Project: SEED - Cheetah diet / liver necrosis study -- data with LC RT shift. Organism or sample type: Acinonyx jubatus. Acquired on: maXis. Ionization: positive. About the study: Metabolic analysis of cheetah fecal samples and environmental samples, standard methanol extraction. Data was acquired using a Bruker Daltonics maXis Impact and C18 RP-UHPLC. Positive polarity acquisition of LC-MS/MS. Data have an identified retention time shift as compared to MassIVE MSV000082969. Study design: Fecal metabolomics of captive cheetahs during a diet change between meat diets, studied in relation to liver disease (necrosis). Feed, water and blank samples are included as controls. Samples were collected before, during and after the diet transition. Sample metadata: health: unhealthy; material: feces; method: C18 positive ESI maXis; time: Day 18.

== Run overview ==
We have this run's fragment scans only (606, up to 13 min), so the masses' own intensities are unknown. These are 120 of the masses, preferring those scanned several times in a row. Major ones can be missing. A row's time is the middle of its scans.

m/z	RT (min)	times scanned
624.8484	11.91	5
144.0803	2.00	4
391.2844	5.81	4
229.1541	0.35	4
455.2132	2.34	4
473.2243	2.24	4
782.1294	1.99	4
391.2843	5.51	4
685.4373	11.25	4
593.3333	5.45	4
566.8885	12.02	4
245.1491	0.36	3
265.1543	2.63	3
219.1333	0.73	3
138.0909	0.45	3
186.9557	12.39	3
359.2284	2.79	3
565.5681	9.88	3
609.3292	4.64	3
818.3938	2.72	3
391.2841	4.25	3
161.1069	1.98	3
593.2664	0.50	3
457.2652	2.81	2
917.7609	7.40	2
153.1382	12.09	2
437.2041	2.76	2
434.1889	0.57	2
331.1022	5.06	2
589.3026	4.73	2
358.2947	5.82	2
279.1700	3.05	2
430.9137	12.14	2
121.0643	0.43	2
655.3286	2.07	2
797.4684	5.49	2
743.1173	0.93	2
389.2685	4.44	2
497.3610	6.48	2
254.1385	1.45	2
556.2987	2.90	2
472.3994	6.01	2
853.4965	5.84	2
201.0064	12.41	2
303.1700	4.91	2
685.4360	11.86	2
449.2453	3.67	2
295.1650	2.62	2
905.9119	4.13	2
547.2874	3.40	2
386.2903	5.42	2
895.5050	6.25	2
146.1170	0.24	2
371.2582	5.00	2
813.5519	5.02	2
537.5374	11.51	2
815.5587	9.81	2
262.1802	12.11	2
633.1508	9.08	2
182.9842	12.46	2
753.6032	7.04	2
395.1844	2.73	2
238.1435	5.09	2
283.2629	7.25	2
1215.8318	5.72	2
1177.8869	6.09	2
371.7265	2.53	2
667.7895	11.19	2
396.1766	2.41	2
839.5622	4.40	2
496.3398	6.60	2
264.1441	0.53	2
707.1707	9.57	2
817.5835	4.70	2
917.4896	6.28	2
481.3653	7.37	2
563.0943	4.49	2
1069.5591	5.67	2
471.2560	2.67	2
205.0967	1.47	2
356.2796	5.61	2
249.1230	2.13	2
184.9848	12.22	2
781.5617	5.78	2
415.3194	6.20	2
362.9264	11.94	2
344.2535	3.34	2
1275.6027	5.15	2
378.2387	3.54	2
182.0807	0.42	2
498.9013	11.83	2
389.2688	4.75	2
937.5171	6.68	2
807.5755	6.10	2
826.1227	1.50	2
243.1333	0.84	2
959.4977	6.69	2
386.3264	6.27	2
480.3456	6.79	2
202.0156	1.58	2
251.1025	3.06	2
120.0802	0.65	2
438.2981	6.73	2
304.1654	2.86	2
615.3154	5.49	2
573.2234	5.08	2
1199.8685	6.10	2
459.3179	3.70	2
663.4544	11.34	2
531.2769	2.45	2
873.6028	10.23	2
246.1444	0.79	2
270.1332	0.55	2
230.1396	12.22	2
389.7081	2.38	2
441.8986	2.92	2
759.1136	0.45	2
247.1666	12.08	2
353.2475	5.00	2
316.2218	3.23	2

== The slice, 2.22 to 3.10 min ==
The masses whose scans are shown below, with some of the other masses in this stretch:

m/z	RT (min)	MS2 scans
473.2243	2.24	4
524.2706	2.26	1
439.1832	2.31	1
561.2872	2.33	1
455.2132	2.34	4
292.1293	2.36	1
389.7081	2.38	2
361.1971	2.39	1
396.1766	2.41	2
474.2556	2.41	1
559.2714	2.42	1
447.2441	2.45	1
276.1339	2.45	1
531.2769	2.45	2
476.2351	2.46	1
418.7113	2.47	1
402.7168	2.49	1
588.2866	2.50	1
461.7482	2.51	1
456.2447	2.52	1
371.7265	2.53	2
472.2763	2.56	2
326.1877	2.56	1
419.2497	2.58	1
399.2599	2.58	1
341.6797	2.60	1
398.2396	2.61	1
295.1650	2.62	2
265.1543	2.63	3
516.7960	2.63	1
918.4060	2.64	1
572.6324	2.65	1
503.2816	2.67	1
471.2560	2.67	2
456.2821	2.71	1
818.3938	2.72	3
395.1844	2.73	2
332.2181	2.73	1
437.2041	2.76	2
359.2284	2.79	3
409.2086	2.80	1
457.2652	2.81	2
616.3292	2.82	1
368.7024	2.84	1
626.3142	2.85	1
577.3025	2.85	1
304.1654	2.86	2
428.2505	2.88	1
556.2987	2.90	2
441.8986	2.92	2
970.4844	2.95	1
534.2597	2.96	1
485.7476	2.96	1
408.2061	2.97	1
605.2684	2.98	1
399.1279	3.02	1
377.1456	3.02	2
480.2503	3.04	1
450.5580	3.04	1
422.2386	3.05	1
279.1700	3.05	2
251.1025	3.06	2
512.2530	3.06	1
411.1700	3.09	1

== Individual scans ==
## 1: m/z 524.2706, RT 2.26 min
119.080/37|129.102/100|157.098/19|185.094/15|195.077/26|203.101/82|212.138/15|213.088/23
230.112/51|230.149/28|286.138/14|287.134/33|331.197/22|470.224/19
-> No confident match or formula.

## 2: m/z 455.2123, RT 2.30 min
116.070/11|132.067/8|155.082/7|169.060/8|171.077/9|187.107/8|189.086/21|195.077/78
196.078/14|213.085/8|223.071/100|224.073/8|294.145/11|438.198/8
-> Small ions: 169.060 C7H9N2O3+, 116.070 C5H10NO2+.

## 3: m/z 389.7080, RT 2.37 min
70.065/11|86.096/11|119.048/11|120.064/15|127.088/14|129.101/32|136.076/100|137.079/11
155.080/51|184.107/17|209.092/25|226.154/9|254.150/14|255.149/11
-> Small ions: 136.076 C8H10NO+, 120.064 C4H10NO3+, 86.096 C5H12N+, 70.065 C4H8N+. Commonly read as 136.076 (tyrosine immonium), though other structures fit.

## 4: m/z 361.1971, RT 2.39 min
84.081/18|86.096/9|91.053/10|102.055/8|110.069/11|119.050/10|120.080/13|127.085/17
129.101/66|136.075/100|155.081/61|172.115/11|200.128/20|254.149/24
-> Candidate ion formulas, none certain: C16H29N2O7+, score 0.31. Small ions: 120.080 C8H10N+, 102.055 C4H8NO2+, 91.053 C7H7+, 86.096 C5H12N+, 84.081 C5H10N+. Commonly read as 84.081 (lysine or pipecolate immonium), though other structures fit.

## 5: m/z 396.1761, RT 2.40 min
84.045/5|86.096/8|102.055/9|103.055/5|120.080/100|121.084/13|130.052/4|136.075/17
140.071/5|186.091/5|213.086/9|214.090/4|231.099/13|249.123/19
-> Tentatively Phe-Glu-Thr, CC(O)C(NC(=O)C(CCC(=O)O)NC(=O)C(N)Cc1ccccc1)C(=O)O or a related isomer (C18H25N3O7, [M+H]+).
Annotated peaks:
m/z 84.045 C4H6NO+
m/z 86.096 C5H12N+
m/z 102.055 C4H8NO2+
m/z 103.055 C8H7+
m/z 120.080 C8H10N+
m/z 136.075 C8H10NO+
m/z 186.091 C12H12NO+
m/z 213.086 C9H13N2O4+ (loss of C9H13NO3)
m/z 231.099 C12H13N3O2+•
m/z 249.123 C13H17N2O3+ (loss of C5H9NO4)
Structure candidates for C18H25N3O7 [M+H]+, most likely first:
Phe-Glu-Thr, CC(O)C(NC(=O)C(CCC(=O)O)NC(=O)C(N)Cc1ccccc1)C(=O)O, p=40%
Glu-Phe-Thr, CC(O)C(NC(=O)C(Cc1ccccc1)NC(=O)C(N)CCC(=O)O)C(=O)O, p=20%
not listed, p=40%

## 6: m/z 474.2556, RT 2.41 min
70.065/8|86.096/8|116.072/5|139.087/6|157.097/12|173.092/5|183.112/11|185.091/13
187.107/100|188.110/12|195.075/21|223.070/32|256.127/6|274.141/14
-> Small ions: 86.096 C5H12N+, 70.065 C4H8N+.

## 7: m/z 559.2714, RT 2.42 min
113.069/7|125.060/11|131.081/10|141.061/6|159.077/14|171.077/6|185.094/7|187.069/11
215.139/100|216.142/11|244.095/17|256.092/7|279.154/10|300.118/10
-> C23H39N6O10+; most likely C23H38N6O10 as [M+H]+. No structure assigned. This scan alone may not settle the call.
Annotated peaks:
m/z 125.060 C7H9O2+
m/z 131.081 C5H11N2O2+
m/z 171.077 C7H11N2O3+
m/z 187.069 C5H9N5O3+•
m/z 215.139 C10H19N2O3+
m/z 256.092 C10H14N3O5+
m/z 300.118 C12H18N3O6+

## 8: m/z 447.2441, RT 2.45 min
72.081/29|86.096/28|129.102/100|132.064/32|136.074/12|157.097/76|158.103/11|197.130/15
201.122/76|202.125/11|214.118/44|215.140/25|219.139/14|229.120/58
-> Small ions: 132.064 C5H10NO3+, 129.102 C6H13N2O+, 86.096 C5H12N+, 72.081 C4H10N+. Commonly read as 86.096 (leucine or isoleucine immonium), though other structures fit.

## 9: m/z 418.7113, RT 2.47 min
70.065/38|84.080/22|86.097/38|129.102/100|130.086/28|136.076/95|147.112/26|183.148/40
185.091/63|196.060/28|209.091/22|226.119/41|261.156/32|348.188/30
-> Small ions: 147.112 C6H15N2O2+, 136.076 C8H10NO+, 130.086 C6H12NO2+, 86.097 C5H12N+, 84.080 C5H10N+, 70.065 C4H8N+. Commonly read as 136.076 (tyrosine immonium), 86.097 (leucine or isoleucine immonium), 84.080 (lysine or pipecolate immonium), though other structures fit.

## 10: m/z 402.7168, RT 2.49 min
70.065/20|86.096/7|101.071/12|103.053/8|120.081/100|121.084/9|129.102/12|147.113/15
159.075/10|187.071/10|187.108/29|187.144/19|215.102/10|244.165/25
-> Small ions: 159.075 C6H11N2O3+, 129.102 C6H13N2O+, 120.081 C8H10N+, 101.071 C4H9N2O+, 86.096 C5H12N+, 70.065 C4H8N+. Commonly read as 120.081 (phenylalanine immonium), 70.065 (proline immonium), though other structures fit.

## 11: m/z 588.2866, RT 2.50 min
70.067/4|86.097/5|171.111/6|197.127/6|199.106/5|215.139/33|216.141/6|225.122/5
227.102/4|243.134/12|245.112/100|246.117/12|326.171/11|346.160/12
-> C25H42N5O11+; most likely C25H41N5O11 as [M+H]+. No structure assigned. Class: Polypeptides.
Annotated peaks:
m/z 86.097 C5H12N+
m/z 197.127 C10H17N2O2+
m/z 199.106 C9H15N2O3+
m/z 215.139 C10H19N2O3+
m/z 225.122 C11H17N2O3+
m/z 243.134 C11H19N2O4+
m/z 245.112 C10H17N2O5+
m/z 326.171 C15H24N3O5+
m/z 346.160 C14H24N3O7+
Structure candidates for C25H41N5O11 [M+H]+, most likely first:
CCC(C)C(NC(=O)C(N)CCC(=O)O)C(=O)NC(C(=O)N1CCCC1C(=O)NC(CCC(=O)O)C(=O)O)C(C)O (in silico), p=13%
CC(C)CC(NC(=O)C(N)CCC(=O)O)C(=O)NC(C(=O)N1CCCC1C(=O)NC(CCC(=O)O)C(=O)O)C(C)O (in silico), p=6%
not listed, p=81%

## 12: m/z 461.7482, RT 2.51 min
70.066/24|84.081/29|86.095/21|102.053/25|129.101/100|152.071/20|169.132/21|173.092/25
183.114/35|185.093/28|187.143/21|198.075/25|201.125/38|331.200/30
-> Small ions: 86.095 C5H12N+, 84.081 C5H10N+. Commonly read as 86.095 (leucine or isoleucine immonium), 84.081 (lysine or pipecolate immonium), though other structures fit.

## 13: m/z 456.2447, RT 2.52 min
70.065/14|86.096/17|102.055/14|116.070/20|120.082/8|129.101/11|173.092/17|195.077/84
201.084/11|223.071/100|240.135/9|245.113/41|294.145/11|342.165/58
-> Ion formula probably C20H34N5O7+. The call may need more than this one scan.
Annotated peaks:
m/z 70.065 C4H8N+
m/z 86.096 C5H12N+
m/z 102.055 C4H8NO2+
m/z 116.070 C5H10NO2+
m/z 129.101 C6H13N2O+
m/z 173.092 C7H13N2O3+
m/z 201.084 C6H11N5O3+•
m/z 223.071 C10H11N2O4+
m/z 245.113 C10H17N2O5+
m/z 294.145 C14H20N3O4+ (loss of C6H14N2O3)
m/z 342.165 C15H24N3O6+ (loss of C5H10N2O)

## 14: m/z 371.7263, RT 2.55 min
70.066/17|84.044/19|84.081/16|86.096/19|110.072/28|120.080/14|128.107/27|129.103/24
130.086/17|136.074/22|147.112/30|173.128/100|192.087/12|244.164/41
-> Small ions: 147.112 C6H15N2O2+, 130.086 C6H12NO2+, 128.107 C7H14NO+, 120.080 C8H10N+, 86.096 C5H12N+, 84.081 C5H10N+, 84.044 C4H6NO+. Commonly read as 86.096 (leucine or isoleucine immonium), 84.081 (lysine or pipecolate immonium), 84.044 (glutamate or glutamine fragment), though other structures fit.

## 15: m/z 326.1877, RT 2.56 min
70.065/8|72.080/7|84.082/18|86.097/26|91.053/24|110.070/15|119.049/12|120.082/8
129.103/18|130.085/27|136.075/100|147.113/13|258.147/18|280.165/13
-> Small ions: 129.103 C6H13N2O+, 110.070 C5H8N3+, 91.053 C7H7+, 72.080 C4H10N+, 70.065 C4H8N+. Commonly read as 110.070 (histidine immonium), 91.053 (benzyl or tropylium), though other structures fit.

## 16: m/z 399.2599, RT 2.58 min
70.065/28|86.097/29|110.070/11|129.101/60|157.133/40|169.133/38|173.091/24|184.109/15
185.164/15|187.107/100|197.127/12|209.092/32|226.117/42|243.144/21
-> C19H35N4O5+; most likely C19H34N4O5 as [M+H]+. No structure assigned. Class: Polypeptides. This scan alone may not settle the call.
Annotated peaks:
m/z 70.065 C4H8N+
m/z 86.097 C5H12N+
m/z 110.070 C5H8N3+
m/z 157.133 C8H17N2O+
m/z 169.133 C9H17N2O+
m/z 173.091 C7H13N2O3+
m/z 185.164 C10H21N2O+
m/z 187.107 C8H15N2O3+
m/z 197.127 C10H17N2O2+
m/z 209.092 C10H13N2O3+ (loss of C9H22N2O2)
m/z 226.117 C10H16N3O3+ (loss of C9H19NO2)
m/z 243.144 C10H19N4O3+ (loss of C9H16O2)
Structure candidates for C19H34N4O5 [M+H]+, most likely first:
CC(C)CC(N)C(=O)NC(C(=O)N1CCCC1C(=O)NC(C)C(=O)O)C(C)C (in silico), p=5%
CCC(C)C(N)C(=O)NC(C(=O)N1CCCC1C(=O)NC(C)C(=O)O)C(C)C (in silico), p=4%
CCC(C)C(NC(=O)C(N)C(C)C)C(=O)N1CCCC1C(=O)NC(C)C(=O)O (in silico), p=4%
not listed, p=87%

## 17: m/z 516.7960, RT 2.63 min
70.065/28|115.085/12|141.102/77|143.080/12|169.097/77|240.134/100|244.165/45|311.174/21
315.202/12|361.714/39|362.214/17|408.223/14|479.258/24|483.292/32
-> Small ions: 143.080 C6H11N2O2+, 70.065 C4H8N+. Commonly read as 70.065 (proline immonium), though other structures fit.

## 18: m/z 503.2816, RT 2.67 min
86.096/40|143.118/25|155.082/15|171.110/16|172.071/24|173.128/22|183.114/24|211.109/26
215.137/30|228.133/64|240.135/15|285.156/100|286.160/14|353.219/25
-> Small ions: 172.071 C6H10N3O3+, 143.118 C7H15N2O+, 86.096 C5H12N+. Commonly read as 86.096 (leucine or isoleucine immonium), though other structures fit.

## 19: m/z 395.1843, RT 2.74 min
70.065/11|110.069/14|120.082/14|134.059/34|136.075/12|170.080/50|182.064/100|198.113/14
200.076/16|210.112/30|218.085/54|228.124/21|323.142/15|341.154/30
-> Small ions: 70.065 C4H8N+.

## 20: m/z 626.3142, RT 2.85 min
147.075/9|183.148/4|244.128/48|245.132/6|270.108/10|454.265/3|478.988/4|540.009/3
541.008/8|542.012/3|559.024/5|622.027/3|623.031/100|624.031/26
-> Ion formula probably C27H44N7O10+. Much of the strong signal is not assigned to this ion.

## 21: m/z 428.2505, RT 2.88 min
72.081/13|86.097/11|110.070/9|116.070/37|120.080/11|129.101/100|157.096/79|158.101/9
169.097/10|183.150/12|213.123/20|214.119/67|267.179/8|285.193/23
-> Tentatively CC(C)C(NC(=O)CN)C(=O)NCC(=O)NC(C(=O)N1CCCC1C(=O)O)C(C)C or a related isomer (C19H33N5O6, [M+H]+).
Annotated peaks:
m/z 72.081 C4H10N+
m/z 86.097 C5H12N+
m/z 110.070 C5H8N3+
m/z 116.070 C5H10NO2+
m/z 120.080 C8H10N+
m/z 129.101 C6H13N2O+
m/z 157.096 C7H13N2O2+
m/z 169.097 C8H13N2O2+
m/z 183.150 C10H19N2O+
m/z 213.123 C10H17N2O3+
m/z 214.119 C9H16N3O3+

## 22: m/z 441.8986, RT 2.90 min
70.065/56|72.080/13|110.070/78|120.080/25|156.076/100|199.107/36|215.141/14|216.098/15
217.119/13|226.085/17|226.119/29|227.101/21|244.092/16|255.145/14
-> Small ions: 156.076 C6H10N3O2+, 120.080 C8H10N+, 110.070 C5H8N3+, 72.080 C4H10N+, 70.065 C4H8N+. Commonly read as 120.080 (phenylalanine immonium), 110.070 (histidine immonium), 70.065 (proline immonium), though other structures fit.

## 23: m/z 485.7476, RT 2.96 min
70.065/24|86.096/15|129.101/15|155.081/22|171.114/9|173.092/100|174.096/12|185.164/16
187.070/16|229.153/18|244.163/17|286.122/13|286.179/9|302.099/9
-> Small ions: 155.081 C7H11N2O2+, 86.096 C5H12N+, 70.065 C4H8N+. Commonly read as 86.096 (leucine or isoleucine immonium), 70.065 (proline immonium), though other structures fit.

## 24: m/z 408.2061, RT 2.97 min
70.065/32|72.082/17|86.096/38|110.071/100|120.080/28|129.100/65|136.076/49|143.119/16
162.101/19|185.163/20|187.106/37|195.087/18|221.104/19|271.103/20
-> Small ions: 162.101 C9H12N3+, 136.076 C8H10NO+, 120.080 C8H10N+, 110.071 C5H8N3+, 86.096 C5H12N+, 70.065 C4H8N+. Commonly read as 136.076 (tyrosine immonium), 120.080 (phenylalanine immonium), 110.071 (histidine immonium), though other structures fit.

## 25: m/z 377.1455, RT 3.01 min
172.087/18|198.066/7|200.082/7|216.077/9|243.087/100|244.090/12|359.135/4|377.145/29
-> Putatively Riboflavin (C17H20N4O6, [M+H]+): c1(=O)nc2n(CC(O)C(O)C(O)CO)c3cc(C)c(C)cc3nc-2c(=O)[nH]1.
Annotated peaks:
m/z 172.087 C10H10N3+
m/z 198.066 C11H8N3O+ (loss of C6H13NO5)
m/z 200.082 C11H10N3O+ (loss of C6H11NO5)
m/z 243.087 C12H11N4O2+ from *n1c2nc(=O)[nH]c(=O)c-2nc2cc(C)c(C)cc21
m/z 359.135 C17H19N4O5+ (loss of H2O)
m/z 377.145 C17H21N4O6+ (precursor)

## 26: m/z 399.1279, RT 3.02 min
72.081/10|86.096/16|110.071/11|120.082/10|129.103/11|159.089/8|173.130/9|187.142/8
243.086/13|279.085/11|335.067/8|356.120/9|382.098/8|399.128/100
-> Appears at about the same time as scan 25, and the two masses fit one molecule, C17H20N4O6, as [M+H]+ there and [M+Na]+ here. So this ion is probably C17H20N4NaO6+.
Annotated peaks:
m/z 72.081 C4H10N+
m/z 86.096 C5H12N+
m/z 110.071 C5H8N3+
m/z 159.089 C8H12N2Na+
m/z 356.120 C16H19N3NaO5+ (loss of HNCO)
m/z 382.098 C17H17N3NaO6+ (loss of NH3)
m/z 399.128 C17H20N4NaO6+ (precursor)
Structure candidates for C17H20N4O6 [M+Na]+, most likely first:
Riboflavin, Cc1cc2nc3c(=O)[nH]c(=O)nc-3n(CC(O)C(O)C(O)CO)c2cc1C, p=28%
not listed, p=72%

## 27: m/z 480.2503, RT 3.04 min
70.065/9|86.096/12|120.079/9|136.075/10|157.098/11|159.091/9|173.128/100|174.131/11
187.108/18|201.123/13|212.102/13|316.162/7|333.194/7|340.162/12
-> Small ions: 159.091 C10H11N2+, 86.096 C5H12N+, 70.065 C4H8N+.

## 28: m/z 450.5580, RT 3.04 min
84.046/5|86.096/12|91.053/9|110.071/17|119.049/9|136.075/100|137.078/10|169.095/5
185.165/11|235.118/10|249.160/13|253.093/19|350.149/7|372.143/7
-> Small ions: 110.071 C5H8N3+, 91.053 C7H7+, 86.096 C5H12N+. Commonly read as 110.071 (histidine immonium), though other structures fit.

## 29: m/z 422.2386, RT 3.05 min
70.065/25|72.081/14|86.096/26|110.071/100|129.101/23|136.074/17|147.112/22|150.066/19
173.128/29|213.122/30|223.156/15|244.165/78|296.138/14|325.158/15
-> Small ions: 147.112 C6H15N2O2+, 86.096 C5H12N+, 72.081 C4H10N+, 70.065 C4H8N+. Commonly read as 86.096 (leucine or isoleucine immonium), 70.065 (proline immonium), though other structures fit.

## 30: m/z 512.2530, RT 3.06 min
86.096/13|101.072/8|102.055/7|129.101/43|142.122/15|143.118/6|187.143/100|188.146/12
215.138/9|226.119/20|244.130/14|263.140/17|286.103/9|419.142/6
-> Small ions: 143.118 C7H15N2O+, 102.055 C4H8NO2+, 86.096 C5H12N+.

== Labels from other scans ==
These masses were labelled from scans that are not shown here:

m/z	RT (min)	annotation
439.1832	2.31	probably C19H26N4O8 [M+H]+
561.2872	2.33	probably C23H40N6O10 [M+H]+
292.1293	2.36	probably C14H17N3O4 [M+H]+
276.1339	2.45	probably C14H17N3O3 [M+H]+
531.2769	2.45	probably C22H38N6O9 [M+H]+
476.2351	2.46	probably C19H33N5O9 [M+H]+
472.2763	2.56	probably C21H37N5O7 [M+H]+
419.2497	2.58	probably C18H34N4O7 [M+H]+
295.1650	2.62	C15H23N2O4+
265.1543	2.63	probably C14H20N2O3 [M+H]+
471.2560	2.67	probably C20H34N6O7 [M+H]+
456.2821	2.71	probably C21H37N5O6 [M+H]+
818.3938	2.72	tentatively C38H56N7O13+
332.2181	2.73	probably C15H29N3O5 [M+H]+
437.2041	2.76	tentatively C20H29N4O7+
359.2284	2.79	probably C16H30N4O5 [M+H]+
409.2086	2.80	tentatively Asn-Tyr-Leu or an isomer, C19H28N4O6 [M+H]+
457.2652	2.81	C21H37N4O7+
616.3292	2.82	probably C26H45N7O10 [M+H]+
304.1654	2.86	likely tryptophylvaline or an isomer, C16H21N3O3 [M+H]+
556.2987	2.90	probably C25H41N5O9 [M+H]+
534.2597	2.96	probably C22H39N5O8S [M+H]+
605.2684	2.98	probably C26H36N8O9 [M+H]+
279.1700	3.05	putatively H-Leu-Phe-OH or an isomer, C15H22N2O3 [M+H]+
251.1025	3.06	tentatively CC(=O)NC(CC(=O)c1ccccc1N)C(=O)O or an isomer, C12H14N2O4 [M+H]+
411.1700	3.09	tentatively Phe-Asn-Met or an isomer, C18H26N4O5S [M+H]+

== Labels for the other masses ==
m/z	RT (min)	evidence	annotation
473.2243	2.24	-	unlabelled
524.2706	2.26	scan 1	unlabelled
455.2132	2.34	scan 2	unlabelled
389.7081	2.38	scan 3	unlabelled
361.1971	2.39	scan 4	unlabelled
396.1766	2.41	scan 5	tentatively Phe-Glu-Thr or an isomer, C18H25N3O7 [M+H]+
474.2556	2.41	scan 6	unlabelled
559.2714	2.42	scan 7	probably C23H38N6O10 [M+H]+
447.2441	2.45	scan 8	unlabelled
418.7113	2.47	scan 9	unlabelled
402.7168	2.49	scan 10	unlabelled
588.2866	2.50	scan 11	probably C25H41N5O11 [M+H]+
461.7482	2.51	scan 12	unlabelled
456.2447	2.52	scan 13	tentatively C20H34N5O7+
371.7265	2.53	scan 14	unlabelled
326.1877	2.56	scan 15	unlabelled
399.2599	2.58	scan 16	probably C19H34N4O5 [M+H]+
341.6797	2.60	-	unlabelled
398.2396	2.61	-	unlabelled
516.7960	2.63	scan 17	unlabelled
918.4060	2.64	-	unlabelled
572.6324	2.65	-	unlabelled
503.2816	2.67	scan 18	unlabelled
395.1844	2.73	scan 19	unlabelled
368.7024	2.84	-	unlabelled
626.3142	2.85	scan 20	tentatively C27H44N7O10+ (the spectrum may be mixed)
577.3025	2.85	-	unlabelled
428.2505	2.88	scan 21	tentatively CC(C)C(NC(=O)CN)C(=O)NCC(=O)NC(C(=O)N1CCCC1C(=O)O)C(C)C or an isomer, C19H33N5O6 [M+H]+
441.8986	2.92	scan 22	unlabelled
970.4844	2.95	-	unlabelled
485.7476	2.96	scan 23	unlabelled
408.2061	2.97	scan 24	unlabelled
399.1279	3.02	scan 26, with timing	probably [M+Na]+ of the molecule that gives 377.1456 (putatively Riboflavin)
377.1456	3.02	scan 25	putatively Riboflavin, C17H20N4O6 [M+H]+
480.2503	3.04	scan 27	unlabelled
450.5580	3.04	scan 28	unlabelled
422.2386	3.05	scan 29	unlabelled
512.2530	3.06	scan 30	unlabelled

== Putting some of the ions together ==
- At 3.02 min, 2 masses probably come from one molecule, putatively Riboflavin (C17H20N4O6): 377.1456 [M+H]+ and 399.1279 [M+Na]+.